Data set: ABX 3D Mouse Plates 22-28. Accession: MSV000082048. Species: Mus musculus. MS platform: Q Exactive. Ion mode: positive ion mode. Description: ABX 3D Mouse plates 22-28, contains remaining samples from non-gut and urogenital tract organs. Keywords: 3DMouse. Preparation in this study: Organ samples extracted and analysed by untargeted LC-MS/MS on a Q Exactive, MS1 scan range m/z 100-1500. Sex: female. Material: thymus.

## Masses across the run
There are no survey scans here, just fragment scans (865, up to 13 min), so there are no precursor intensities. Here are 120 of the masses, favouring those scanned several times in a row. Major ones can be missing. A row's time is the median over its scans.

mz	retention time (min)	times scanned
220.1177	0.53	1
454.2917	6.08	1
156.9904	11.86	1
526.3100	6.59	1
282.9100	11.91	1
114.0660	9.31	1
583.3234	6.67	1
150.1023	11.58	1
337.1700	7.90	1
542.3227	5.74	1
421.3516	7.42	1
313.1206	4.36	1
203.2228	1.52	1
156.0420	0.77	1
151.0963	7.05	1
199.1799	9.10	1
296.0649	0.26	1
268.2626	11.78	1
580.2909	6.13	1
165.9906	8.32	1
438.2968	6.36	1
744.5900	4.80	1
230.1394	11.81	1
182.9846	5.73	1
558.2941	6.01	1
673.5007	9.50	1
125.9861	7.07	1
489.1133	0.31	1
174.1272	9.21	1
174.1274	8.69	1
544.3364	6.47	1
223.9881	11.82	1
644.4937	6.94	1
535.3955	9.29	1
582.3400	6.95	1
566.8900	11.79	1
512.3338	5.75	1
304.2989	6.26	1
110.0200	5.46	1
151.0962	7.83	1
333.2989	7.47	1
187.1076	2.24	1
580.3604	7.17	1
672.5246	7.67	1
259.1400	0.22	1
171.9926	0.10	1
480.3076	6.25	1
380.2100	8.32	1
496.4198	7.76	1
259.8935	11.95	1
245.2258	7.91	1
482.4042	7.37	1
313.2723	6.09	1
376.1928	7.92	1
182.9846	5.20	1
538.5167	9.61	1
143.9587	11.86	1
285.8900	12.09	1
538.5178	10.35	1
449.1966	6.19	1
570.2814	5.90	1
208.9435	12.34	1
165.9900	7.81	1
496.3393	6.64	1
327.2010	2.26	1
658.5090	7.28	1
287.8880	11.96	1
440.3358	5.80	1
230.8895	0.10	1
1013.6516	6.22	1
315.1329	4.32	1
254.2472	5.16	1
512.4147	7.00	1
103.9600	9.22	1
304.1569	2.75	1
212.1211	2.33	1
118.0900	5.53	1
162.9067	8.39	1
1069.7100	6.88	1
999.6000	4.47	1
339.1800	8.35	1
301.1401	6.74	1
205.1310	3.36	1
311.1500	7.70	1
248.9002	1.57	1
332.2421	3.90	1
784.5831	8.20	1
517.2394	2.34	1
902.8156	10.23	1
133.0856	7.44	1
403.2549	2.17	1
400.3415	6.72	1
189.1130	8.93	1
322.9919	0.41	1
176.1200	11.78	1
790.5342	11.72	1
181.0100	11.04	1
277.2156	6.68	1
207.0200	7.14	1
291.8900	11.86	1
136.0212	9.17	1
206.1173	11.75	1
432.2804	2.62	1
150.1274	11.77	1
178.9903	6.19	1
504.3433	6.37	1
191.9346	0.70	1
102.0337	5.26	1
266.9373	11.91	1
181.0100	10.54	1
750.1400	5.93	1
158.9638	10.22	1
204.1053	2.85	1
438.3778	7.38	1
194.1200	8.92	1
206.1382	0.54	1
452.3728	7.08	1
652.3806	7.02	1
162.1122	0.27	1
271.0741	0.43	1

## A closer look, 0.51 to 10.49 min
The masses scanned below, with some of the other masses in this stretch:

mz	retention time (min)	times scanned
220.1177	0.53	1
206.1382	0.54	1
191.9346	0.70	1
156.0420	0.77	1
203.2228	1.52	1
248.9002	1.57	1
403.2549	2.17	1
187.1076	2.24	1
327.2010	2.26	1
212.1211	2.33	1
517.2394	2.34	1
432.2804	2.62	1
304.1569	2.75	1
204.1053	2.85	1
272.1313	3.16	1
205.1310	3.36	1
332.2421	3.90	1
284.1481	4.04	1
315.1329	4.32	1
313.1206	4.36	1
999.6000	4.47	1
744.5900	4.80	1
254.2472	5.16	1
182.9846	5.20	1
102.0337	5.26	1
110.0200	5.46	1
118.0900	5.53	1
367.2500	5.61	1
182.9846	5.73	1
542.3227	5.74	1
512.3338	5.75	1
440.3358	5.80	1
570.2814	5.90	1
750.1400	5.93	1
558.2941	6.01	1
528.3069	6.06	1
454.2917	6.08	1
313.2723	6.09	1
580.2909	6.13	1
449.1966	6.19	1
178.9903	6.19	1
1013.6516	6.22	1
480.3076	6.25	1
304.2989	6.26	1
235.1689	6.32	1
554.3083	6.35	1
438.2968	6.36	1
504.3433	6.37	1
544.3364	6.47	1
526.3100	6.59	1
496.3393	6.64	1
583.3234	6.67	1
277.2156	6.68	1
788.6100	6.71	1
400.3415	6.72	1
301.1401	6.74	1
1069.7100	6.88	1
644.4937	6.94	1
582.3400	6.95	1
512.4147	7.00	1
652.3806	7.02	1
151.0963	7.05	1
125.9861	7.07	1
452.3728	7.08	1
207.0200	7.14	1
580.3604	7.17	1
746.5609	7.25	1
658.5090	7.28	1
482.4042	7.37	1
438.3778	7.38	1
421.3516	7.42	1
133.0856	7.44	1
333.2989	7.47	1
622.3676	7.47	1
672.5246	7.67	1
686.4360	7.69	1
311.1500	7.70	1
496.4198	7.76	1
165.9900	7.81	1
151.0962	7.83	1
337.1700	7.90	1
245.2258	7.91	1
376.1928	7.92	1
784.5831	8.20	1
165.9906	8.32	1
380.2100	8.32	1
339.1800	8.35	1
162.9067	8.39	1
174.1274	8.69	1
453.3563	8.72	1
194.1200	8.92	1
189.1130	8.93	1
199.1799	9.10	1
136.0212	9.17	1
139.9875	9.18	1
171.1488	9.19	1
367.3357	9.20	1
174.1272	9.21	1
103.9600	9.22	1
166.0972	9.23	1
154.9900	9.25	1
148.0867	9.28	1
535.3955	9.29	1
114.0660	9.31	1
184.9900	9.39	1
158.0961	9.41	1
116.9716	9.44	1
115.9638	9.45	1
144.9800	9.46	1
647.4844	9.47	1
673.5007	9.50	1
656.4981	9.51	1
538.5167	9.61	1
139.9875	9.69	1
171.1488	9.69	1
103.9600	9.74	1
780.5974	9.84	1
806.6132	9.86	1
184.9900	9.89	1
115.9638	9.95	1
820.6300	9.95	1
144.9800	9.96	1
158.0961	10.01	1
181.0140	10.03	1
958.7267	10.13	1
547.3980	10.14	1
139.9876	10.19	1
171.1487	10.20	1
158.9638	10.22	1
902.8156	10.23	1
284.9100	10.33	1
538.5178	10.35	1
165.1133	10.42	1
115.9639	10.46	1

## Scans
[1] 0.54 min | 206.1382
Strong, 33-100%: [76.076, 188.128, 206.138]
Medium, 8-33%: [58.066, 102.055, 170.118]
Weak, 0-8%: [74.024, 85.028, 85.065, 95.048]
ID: [M+H]+ of Dexpanthenol (C9H19NO4); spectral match. CC(C)(CO)C(O)C(=O)NCCCO. Class: Lipids and lipid-like molecules / Fatty Acyls.
Annotated peaks:
  206.138 = precursor
  188.128 = C9H18NO3+ (loss of H2O)
  170.118 = C9H16NO2+ (loss of 2 H2O)
  102.055 = C4H8NO2+ (piece *C(=O)NCCCO)
  95.048 = C6H7O+
  85.065 = C5H9O+ (loss of C4H11NO3)
  76.076 = C3H10NO+ (loss of C6H10O3)
  74.024 = C2H4NO2+ (loss of C7H16O2)
  58.066 = C3H8N+ (loss of C6H12O4)

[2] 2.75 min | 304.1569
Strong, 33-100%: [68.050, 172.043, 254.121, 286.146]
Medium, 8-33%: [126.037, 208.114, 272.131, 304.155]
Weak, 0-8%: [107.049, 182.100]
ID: Best formula C14H25NO4S as [M+H]+; not identified further.
Annotated peaks:
  304.155 = precursor
  286.146 = C14H24NO3S+ (loss of H2O)
  272.131 = C13H22NO3S+ (loss of CH4O)
  254.121 = C13H20NO2S+
  208.114 = C12H18NS+
  182.100 = C10H16NS+ (loss of C4H10O4)
  172.043 = C7H10NO2S+ (loss of C7H16O2)
  126.037 = C6H8NS+ (loss of C8H18O4)
  107.049 = C7H7O+
  68.050 = C4H6N+

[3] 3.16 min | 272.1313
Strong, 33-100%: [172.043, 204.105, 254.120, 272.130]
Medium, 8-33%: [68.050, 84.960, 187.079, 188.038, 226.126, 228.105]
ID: Ion formula C13H22NO3S+; adduct and structure open. Likely class: Carboxylic acids and derivatives.
Annotated peaks:
  272.130 = precursor
  254.120 = C13H20NO2S+ (loss of H2O)
  228.105 = C11H18NO2S+ (loss of C2H4O)
  226.126 = C12H20NOS+ (loss of CH2O2)
  204.105 = C9H18NO2S+ (loss of C4H4O)
  188.038 = C7H10NO3S+ (loss of C6H12)
  187.079 = C9H15O2S+ (loss of C4H7NO)
  172.043 = C7H10NO2S+ (loss of C6H12O)
  68.050 = C4H6N+

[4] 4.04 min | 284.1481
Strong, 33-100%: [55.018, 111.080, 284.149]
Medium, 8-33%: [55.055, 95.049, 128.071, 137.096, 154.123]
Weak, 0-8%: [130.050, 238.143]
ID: Best ion formula, uncertain: C14H22NO5+.
Annotated peaks:
  284.149 = precursor
  238.143 = C13H20NO3+ (loss of CH2O2)
  154.123 = C9H16NO+ (loss of C5H6O4)
  137.096 = C9H13O+ (loss of C5H9NO4)
  130.050 = C5H8NO3+ (loss of C9H14O2)
  128.071 = C6H10NO2+ (loss of C8H12O3)
  111.080 = C7H11O+ (loss of C7H11NO4)
  95.049 = C6H7O+ (loss of C8H15NO4)
  55.055 = C4H7+
  55.018 = C3H3O+

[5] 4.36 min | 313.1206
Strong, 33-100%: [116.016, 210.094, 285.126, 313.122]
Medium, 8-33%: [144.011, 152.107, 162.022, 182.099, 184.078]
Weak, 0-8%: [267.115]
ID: Formula C14H20N2O4S ([M+H]+), rings plus double bonds: 6. No structure assigned.
Annotated peaks:
  313.122 = precursor
  285.126 = C13H21N2O3S+ (loss of CO)
  267.115 = C13H19N2O2S+ (loss of CH2O2)
  210.094 = C11H16NOS+ (loss of C3H5NO3)
  184.078 = C9H14NOS+ (loss of C5H7NO3)
  182.099 = C10H16NS+ (loss of C4H5NO4)
  162.022 = C5H8NO3S+ (loss of C9H13NO)
  152.107 = C9H14NO+ (loss of C5H7NO3S)
  144.011 = C5H6NO2S+ (loss of C9H15NO2)
  116.016 = C4H6NOS+ (loss of C10H15NO3)

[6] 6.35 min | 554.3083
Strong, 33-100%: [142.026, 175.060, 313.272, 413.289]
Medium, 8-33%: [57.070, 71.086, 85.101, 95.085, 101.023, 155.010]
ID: Ion formula C25H49NO10P+; adduct and structure open. Likely class: Glycerophospholipids.
Annotated peaks:
  413.289 = C23H41O6+ (loss of C2H8NO4P)
  175.060 = C7H11O5+
  155.010 = C3H8O5P+
  142.026 = C2H9NO4P+
  101.023 = C4H5O3+
  95.085 = C7H11+
  85.101 = C6H13+
  71.086 = C5H11+
  57.070 = C4H9+

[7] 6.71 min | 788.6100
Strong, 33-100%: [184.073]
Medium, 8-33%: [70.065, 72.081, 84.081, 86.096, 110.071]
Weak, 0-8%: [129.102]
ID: C44H87NO8P+; most likely C44H86NO8P as [M+H]+. No structure assigned. Likely class: Glycerophospholipids.
Annotated peaks:
  184.073 = C5H15NO4P+
  86.096 = C5H12N+
  84.081 = C5H10N+
  72.081 = C4H10N+
  70.065 = C4H8N+

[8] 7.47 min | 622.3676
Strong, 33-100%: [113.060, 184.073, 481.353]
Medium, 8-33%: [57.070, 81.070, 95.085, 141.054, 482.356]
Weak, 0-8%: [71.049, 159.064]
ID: Ion formula C30H57NO10P+; adduct and structure open. Likely class: Glycerophospholipids.
Annotated peaks:
  481.353 = C28H49O6+ (loss of C2H8NO4P)
  184.073 = C5H15NO4P+
  159.064 = C7H11O4+
  141.054 = C7H9O3+
  113.060 = C6H9O2+
  95.085 = C7H11+
  81.070 = C6H9+
  71.049 = C4H7O+
  57.070 = C4H9+

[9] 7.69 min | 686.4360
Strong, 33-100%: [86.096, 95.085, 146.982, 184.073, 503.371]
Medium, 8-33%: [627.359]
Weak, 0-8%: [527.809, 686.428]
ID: Ion formula C34H66NNaO9P+; adduct and structure open. Likely class: Glycerophospholipids.
Annotated peaks:
  686.428 = precursor
  146.982 = C2H5NaO4P+
  95.085 = C7H11+
  86.096 = C5H12N+

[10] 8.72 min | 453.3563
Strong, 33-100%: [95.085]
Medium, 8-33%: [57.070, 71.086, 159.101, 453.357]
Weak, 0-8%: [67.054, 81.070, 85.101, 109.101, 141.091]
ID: Best ion formula, uncertain: C27H49O5+.
Annotated peaks:
  453.357 = precursor
  159.101 = C8H15O3+
  141.091 = C8H13O2+
  109.101 = C8H13+
  95.085 = C7H11+
  85.101 = C6H13+
  81.070 = C6H9+
  71.086 = C5H11+
  67.054 = C5H7+
  57.070 = C4H9+

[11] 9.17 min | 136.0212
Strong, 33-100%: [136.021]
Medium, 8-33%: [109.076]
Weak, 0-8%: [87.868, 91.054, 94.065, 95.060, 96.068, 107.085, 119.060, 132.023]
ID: No formula scored well. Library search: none.

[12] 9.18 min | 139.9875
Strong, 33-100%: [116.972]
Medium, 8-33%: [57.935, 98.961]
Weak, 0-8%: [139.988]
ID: Reads as inorganic or metal-containing ion.

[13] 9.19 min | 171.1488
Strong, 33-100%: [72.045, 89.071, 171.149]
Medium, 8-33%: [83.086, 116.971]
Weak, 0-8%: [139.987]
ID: [M+H]+ of C9H18N2O; best candidate, uncertain: 3-Cyclohexyl-1,1-dimethylurea, CN(C)C(=O)NC1CCCCC1.
Possible structures for C9H18N2O [M+H]+ (probability):
  3-Cyclohexyl-1,1-dimethylurea, CN(C)C(=O)NC1CCCCC1 (0.58)
  other (0.42)
Annotated peaks:
  171.149 = precursor
  89.071 = C3H9N2O+ (loss of C6H10)
  83.086 = C6H11+ (loss of C3H8N2O)
  72.045 = C3H6NO+ (loss of C6H13N)

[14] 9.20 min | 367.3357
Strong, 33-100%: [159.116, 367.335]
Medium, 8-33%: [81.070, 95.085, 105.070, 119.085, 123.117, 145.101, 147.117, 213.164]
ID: C27H43+; most likely C27H46O2 as [M+H-2H2O]+. No structure assigned. Likely class: Steroids and steroid derivatives.
Possible structures for C27H46O2 [M+H-2H2O]+ (probability):
  CC(C)CCCC(C)C1CCC2C3C=CC4(O)CC(O)CCC4(C)C3CCC12C (0.06)
  4beta-hydroxy-cholesterol (LMST01010014), CC(C)CCCC(C)C1CCC2C3CC=C4C(O)C(O)CCC4(C)C3CCC12C (0.05)
  CC(C)CCCC(C)C1CCC2C3CC(O)C4=CC(O)CCC4(C)C3CCC12C (0.05)
  CC(C)CCCC(C)C1CCC2C3CCC4=CC(O)CCC4(C)C3C(O)CC12C (in silico) (0.03)
  other (0.81)
Annotated peaks:
  367.335 = precursor
  213.164 = C16H21+ (loss of C11H22)
  159.116 = C12H15+
  147.117 = C11H15+
  145.101 = C11H13+
  123.117 = C9H15+
  119.085 = C9H11+
  105.070 = C8H9+
  95.085 = C7H11+
  81.070 = C6H9+

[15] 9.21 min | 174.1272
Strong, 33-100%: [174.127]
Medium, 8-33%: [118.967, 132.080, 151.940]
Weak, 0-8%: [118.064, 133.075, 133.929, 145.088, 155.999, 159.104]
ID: C12H16N+; most likely C12H15N as [M+H]+. No structure assigned.

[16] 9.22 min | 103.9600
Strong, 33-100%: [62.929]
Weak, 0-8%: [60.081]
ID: Reads as inorganic or metal-containing ion. This scan alone may not settle the call.

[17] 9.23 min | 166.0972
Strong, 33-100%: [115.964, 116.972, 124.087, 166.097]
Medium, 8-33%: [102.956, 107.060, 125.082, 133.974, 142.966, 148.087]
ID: Best ion formula, uncertain: C8H12N3O+. This scan alone may not settle the call. Much of the strong signal is not assigned to this ion.

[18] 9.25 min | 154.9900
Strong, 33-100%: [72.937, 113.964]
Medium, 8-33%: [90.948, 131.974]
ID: Reads as inorganic or metal-containing ion.

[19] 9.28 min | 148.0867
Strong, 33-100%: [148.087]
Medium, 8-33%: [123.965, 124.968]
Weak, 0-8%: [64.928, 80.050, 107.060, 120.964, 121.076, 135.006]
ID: Best ion formula, uncertain: C8H10N3+.

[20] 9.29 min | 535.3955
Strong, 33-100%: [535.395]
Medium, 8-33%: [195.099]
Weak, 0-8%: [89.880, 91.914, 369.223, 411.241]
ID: Best ion formula, uncertain: C30H56NaO6+.

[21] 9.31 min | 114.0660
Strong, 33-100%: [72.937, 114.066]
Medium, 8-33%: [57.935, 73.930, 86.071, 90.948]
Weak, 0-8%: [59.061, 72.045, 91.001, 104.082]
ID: Ion formula C4H8N3O+; adduct and structure open.

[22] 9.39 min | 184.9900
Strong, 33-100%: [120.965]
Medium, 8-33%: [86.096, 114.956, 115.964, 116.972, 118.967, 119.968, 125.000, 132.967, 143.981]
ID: Reads as inorganic or metal-containing ion.

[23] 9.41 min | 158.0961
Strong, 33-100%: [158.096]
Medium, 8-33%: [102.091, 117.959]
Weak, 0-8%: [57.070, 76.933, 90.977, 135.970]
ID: Reads as inorganic or metal-containing ion. This scan alone may not settle the call.

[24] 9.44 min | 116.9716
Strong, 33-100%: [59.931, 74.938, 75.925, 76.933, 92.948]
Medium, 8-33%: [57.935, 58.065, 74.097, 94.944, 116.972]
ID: Reads as inorganic or metal-containing ion.

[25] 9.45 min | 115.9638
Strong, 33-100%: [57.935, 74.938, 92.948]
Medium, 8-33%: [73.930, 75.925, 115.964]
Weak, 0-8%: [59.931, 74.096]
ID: Reads as inorganic or metal-containing ion.

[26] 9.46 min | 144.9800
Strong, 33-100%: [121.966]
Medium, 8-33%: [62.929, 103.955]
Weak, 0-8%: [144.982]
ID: Reads as inorganic or metal-containing ion.

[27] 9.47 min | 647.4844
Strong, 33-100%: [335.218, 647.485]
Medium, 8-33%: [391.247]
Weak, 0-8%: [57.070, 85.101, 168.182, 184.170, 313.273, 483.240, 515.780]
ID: C37H68NaO7+; most likely C37H68O7 as [M+Na]+. No structure assigned. Likely class: Glycerolipids.
Annotated peaks:
  647.485 = precursor
  335.218 = C18H32NaO4+
  313.273 = C19H37O3+
  85.101 = C6H13+
  57.070 = C4H9+

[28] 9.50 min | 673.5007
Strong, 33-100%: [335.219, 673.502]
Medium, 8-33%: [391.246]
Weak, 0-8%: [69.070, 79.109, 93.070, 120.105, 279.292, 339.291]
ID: C39H70NaO7+; most likely C39H70O7 as [M+Na]+. No structure assigned. This scan alone may not settle the call.
Annotated peaks:
  673.502 = precursor
  391.246 = C21H36NaO5+
  335.219 = C18H32NaO4+
  93.070 = C7H9+
  69.070 = C5H9+

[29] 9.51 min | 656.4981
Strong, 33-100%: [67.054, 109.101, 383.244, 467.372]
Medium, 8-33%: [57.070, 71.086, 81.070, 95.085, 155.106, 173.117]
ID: Small ions: 173.117 C9H17O3+, 155.106 C9H15O2+, 109.101 C8H13+, 95.085 C7H11+, 81.070 C6H9+, 71.086 C5H11+, 67.054 C5H7+, 57.070 C4H9+. Ranked ion formulas (unconfirmed): C39H66N3O5+ 0.36. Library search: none.

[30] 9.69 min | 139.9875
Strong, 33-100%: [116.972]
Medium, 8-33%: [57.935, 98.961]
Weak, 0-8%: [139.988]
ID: Reads as inorganic or metal-containing ion.

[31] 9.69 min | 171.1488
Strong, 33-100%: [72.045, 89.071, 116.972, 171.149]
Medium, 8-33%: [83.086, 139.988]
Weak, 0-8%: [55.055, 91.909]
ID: [M+H]+ of C9H18N2O; best candidate, uncertain: 3-Cyclohexyl-1,1-dimethylurea, CN(C)C(=O)NC1CCCCC1.
Possible structures for C9H18N2O [M+H]+ (probability):
  3-Cyclohexyl-1,1-dimethylurea, CN(C)C(=O)NC1CCCCC1 (0.56)
  other (0.44)
Annotated peaks:
  171.149 = precursor
  89.071 = C3H9N2O+ (loss of C6H10)
  83.086 = C6H11+ (loss of C3H8N2O)
  72.045 = C3H6NO+ (loss of C6H13N)
  55.055 = C4H7+ (loss of C5H12N2O)

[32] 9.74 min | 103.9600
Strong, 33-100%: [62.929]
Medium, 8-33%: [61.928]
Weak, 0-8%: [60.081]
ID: Reads as inorganic or metal-containing ion. This scan alone may not settle the call.

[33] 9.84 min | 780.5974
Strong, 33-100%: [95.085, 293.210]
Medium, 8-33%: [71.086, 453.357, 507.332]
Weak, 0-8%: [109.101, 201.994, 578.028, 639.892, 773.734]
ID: Small ions: 109.101 C8H13+, 95.085 C7H11+, 71.086 C5H11+. No formula scored well. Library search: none.

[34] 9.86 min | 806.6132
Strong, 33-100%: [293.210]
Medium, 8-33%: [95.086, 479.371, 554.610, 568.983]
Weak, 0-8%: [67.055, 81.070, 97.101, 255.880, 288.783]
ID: Small ions: 97.101 C7H13+, 95.086 C7H11+, 81.070 C6H9+, 67.055 C5H7+. No formula scored well. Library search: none.

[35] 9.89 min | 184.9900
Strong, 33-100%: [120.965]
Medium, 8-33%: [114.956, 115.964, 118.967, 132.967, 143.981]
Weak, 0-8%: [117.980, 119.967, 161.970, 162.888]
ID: Reads as inorganic or metal-containing ion.

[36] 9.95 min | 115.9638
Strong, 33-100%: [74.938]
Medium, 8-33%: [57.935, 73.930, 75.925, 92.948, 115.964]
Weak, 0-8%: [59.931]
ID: Reads as inorganic or metal-containing ion.

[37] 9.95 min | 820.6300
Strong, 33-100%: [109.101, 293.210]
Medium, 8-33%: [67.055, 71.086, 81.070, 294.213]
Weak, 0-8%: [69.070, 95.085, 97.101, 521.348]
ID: Small ions: 109.101 C8H13+, 97.101 C7H13+, 95.085 C7H11+, 81.070 C6H9+, 71.086 C5H11+, 69.070 C5H9+, 67.055 C5H7+. No formula scored well. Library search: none.

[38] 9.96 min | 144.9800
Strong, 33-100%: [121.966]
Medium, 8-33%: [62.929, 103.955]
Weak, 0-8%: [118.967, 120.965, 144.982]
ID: Reads as inorganic or metal-containing ion.

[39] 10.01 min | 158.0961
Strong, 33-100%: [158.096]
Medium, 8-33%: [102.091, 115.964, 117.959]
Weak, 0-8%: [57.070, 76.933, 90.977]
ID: Reads as inorganic or metal-containing ion. This scan alone may not settle the call.

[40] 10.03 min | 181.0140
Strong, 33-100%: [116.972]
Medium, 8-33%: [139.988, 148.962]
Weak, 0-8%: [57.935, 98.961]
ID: Reads as inorganic or metal-containing ion.

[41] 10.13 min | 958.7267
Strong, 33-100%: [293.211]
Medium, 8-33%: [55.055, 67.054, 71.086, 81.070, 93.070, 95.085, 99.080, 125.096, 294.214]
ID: Best ion formula, uncertain: C55H101NNaO10+. This ion alone may not settle the call.
Annotated peaks:
  293.211 = C18H29O3+
  125.096 = C8H13O+
  99.080 = C6H11O+
  95.085 = C7H11+
  93.070 = C7H9+
  81.070 = C6H9+
  71.086 = C5H11+
  67.054 = C5H7+
  55.055 = C4H7+

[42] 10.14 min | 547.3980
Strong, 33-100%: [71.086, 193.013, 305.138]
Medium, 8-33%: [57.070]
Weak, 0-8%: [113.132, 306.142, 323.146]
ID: C33H55O6+; most likely C33H54O6 as [M+H]+. No structure assigned. Likely class: Benzene and substituted derivatives.
Annotated peaks:
  305.138 = C17H21O5+
  193.013 = C9H5O5+
  113.132 = C8H17+
  71.086 = C5H11+
  57.070 = C4H9+

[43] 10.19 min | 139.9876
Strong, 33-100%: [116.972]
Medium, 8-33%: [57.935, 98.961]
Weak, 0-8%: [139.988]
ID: Reads as inorganic or metal-containing ion.

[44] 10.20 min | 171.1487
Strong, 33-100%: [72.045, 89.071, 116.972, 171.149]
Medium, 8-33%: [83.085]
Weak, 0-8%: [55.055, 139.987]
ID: [M+H]+ of C9H18N2O; best candidate, uncertain: 3-Cyclohexyl-1,1-dimethylurea, CN(C)C(=O)NC1CCCCC1.
Possible structures for C9H18N2O [M+H]+ (probability):
  3-Cyclohexyl-1,1-dimethylurea, CN(C)C(=O)NC1CCCCC1 (0.57)
  other (0.43)
Annotated peaks:
  171.149 = precursor
  89.071 = C3H9N2O+ (loss of C6H10)
  83.085 = C6H11+ (loss of C3H8N2O)
  72.045 = C3H6NO+ (loss of C6H13N)
  55.055 = C4H7+ (loss of C5H12N2O)

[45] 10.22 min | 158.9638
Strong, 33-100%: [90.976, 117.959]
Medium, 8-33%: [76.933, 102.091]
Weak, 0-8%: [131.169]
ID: Reads as salt cluster ion.

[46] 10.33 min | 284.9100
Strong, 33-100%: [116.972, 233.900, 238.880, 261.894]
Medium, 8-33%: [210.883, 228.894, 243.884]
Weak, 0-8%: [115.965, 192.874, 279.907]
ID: Reads as inorganic or metal-containing ion.

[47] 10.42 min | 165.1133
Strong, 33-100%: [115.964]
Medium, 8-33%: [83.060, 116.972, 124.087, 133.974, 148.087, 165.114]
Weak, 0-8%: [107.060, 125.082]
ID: Best ion formula, uncertain: C8H13N4+. This scan alone may not settle the call. Much of the strong signal is not assigned to this ion.

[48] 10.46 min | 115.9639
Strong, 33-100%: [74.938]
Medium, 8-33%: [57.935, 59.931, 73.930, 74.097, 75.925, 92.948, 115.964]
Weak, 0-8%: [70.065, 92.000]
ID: Reads as inorganic or metal-containing ion.

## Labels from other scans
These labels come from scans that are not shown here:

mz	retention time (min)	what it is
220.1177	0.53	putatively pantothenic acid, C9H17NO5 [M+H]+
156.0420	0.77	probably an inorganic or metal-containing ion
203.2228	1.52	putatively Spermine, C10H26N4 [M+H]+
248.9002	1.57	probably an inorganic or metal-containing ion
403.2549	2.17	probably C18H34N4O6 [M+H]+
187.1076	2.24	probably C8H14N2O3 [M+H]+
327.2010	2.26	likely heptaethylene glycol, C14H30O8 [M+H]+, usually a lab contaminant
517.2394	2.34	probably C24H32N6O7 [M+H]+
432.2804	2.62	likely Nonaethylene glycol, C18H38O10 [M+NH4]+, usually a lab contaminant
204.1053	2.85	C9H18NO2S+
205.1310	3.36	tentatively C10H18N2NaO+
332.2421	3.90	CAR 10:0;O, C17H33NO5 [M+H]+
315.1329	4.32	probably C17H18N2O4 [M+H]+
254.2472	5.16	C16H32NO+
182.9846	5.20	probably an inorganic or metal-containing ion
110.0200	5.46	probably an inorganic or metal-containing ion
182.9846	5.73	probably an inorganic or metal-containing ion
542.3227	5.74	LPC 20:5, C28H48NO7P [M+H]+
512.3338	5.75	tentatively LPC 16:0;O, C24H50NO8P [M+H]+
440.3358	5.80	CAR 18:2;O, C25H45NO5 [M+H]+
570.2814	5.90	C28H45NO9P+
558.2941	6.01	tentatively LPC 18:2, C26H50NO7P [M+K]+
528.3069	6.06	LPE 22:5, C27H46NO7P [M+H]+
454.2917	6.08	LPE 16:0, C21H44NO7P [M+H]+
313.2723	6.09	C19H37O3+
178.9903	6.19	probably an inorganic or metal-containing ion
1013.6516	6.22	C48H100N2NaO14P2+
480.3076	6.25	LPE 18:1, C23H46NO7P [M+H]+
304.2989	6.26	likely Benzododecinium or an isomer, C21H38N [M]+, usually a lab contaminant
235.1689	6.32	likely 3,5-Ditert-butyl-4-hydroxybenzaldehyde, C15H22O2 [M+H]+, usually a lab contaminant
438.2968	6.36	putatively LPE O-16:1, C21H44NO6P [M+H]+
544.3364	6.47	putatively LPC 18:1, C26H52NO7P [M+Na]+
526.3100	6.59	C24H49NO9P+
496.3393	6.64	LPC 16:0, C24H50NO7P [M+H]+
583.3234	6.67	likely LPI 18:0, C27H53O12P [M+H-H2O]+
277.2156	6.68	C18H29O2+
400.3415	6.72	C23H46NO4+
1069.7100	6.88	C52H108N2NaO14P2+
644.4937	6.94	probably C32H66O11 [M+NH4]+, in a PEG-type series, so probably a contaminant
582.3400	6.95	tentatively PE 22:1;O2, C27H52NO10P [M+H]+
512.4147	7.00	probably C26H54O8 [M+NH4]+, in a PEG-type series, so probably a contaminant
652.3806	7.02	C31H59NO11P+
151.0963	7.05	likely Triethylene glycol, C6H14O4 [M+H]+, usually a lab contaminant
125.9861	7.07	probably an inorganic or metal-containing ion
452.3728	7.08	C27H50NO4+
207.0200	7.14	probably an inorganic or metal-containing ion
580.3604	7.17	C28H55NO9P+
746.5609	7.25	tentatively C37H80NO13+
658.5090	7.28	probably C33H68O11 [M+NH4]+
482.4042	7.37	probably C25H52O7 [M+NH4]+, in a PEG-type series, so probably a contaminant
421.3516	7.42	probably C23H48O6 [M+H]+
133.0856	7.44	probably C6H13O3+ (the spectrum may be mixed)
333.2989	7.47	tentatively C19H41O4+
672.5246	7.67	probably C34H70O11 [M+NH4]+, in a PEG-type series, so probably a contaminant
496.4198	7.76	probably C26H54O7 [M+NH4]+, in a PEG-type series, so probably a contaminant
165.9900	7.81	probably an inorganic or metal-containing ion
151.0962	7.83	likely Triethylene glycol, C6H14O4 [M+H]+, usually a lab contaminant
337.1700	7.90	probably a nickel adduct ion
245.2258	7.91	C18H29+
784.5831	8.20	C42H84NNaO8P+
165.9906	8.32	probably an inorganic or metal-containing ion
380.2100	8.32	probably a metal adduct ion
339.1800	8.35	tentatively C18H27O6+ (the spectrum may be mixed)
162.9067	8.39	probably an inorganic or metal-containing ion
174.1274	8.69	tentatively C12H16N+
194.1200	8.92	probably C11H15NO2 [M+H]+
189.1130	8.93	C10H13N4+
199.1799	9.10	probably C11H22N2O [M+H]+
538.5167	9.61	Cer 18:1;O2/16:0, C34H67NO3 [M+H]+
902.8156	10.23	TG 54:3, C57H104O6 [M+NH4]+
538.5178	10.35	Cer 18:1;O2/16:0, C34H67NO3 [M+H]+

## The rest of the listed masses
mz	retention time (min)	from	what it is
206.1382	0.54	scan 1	putatively Dexpanthenol, C9H19NO4 [M+H]+
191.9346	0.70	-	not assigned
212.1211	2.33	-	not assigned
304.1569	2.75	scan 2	probably C14H25NO4S [M+H]+
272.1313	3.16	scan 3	C13H22NO3S+
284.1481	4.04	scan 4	tentatively C14H22NO5+
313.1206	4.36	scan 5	probably C14H20N2O4S [M+H]+
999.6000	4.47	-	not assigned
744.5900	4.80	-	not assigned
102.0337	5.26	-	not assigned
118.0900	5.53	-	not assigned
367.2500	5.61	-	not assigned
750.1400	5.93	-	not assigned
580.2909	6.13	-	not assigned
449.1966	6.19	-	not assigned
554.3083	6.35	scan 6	C25H49NO10P+
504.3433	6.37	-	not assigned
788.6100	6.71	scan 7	probably C44H86NO8P [M+H]+
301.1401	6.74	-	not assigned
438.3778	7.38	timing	probably [M+NH4]+ of the molecule that gives 421.3516 (C23H48O6)
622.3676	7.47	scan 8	C30H57NO10P+
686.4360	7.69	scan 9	C34H66NNaO9P+
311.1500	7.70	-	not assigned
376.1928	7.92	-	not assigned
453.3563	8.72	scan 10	tentatively C27H49O5+
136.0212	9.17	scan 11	not assigned
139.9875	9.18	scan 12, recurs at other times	probably an inorganic or metal-containing ion (perhaps background, or a peak's tail)
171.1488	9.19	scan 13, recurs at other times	tentatively 3-Cyclohexyl-1,1-dimethylurea, C9H18N2O [M+H]+ (perhaps background, or a peak's tail)
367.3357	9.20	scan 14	probably C27H46O2 [M+H-2H2O]+
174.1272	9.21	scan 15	probably C12H15N [M+H]+
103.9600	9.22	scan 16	probably an inorganic or metal-containing ion
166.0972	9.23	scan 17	tentatively C8H12N3O+ (the spectrum may be mixed)
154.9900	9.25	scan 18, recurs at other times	probably an inorganic or metal-containing ion (perhaps background, or a peak's tail)
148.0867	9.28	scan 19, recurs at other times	tentatively C8H10N3+ (perhaps background, or a peak's tail)
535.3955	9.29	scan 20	tentatively C30H56NaO6+
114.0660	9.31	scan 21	probably C4H8N3O+
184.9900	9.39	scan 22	probably an inorganic or metal-containing ion
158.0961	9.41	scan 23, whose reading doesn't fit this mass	not assigned
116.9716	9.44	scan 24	probably an inorganic or metal-containing ion
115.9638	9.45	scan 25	probably an inorganic or metal-containing ion
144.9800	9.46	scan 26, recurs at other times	probably an inorganic or metal-containing ion (perhaps background, or a peak's tail)
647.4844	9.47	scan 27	probably C37H68O7 [M+Na]+
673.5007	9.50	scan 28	probably C39H70O7 [M+Na]+
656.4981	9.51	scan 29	not assigned
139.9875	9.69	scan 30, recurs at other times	probably an inorganic or metal-containing ion (perhaps background, or a peak's tail)
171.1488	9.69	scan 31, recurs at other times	tentatively 3-Cyclohexyl-1,1-dimethylurea, C9H18N2O [M+H]+ (perhaps background, or a peak's tail)
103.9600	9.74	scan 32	probably an inorganic or metal-containing ion
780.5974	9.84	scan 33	not assigned
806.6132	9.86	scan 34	not assigned
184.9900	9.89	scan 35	probably an inorganic or metal-containing ion
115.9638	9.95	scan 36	probably an inorganic or metal-containing ion
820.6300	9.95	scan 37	not assigned
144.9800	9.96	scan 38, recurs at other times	probably an inorganic or metal-containing ion (perhaps background, or a peak's tail)
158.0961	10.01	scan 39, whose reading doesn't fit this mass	not assigned
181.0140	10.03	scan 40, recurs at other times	probably an inorganic or metal-containing ion (perhaps background, or a peak's tail)
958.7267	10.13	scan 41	tentatively C55H101NNaO10+
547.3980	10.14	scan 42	probably C33H54O6 [M+H]+
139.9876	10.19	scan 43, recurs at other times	probably an inorganic or metal-containing ion (perhaps background, or a peak's tail)
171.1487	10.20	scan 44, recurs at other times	tentatively 3-Cyclohexyl-1,1-dimethylurea, C9H18N2O [M+H]+ (perhaps background, or a peak's tail)
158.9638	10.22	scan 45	probably a salt cluster ion
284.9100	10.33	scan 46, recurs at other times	probably an inorganic or metal-containing ion (perhaps background, or a peak's tail)
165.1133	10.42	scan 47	tentatively C8H13N4+ (the spectrum may be mixed)
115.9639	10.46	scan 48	probably an inorganic or metal-containing ion

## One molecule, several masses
- At 7.42 min, 2 masses probably come from one molecule, C23H48O6: 421.3516 [M+H]+ and 438.3778 [M+NH4]+.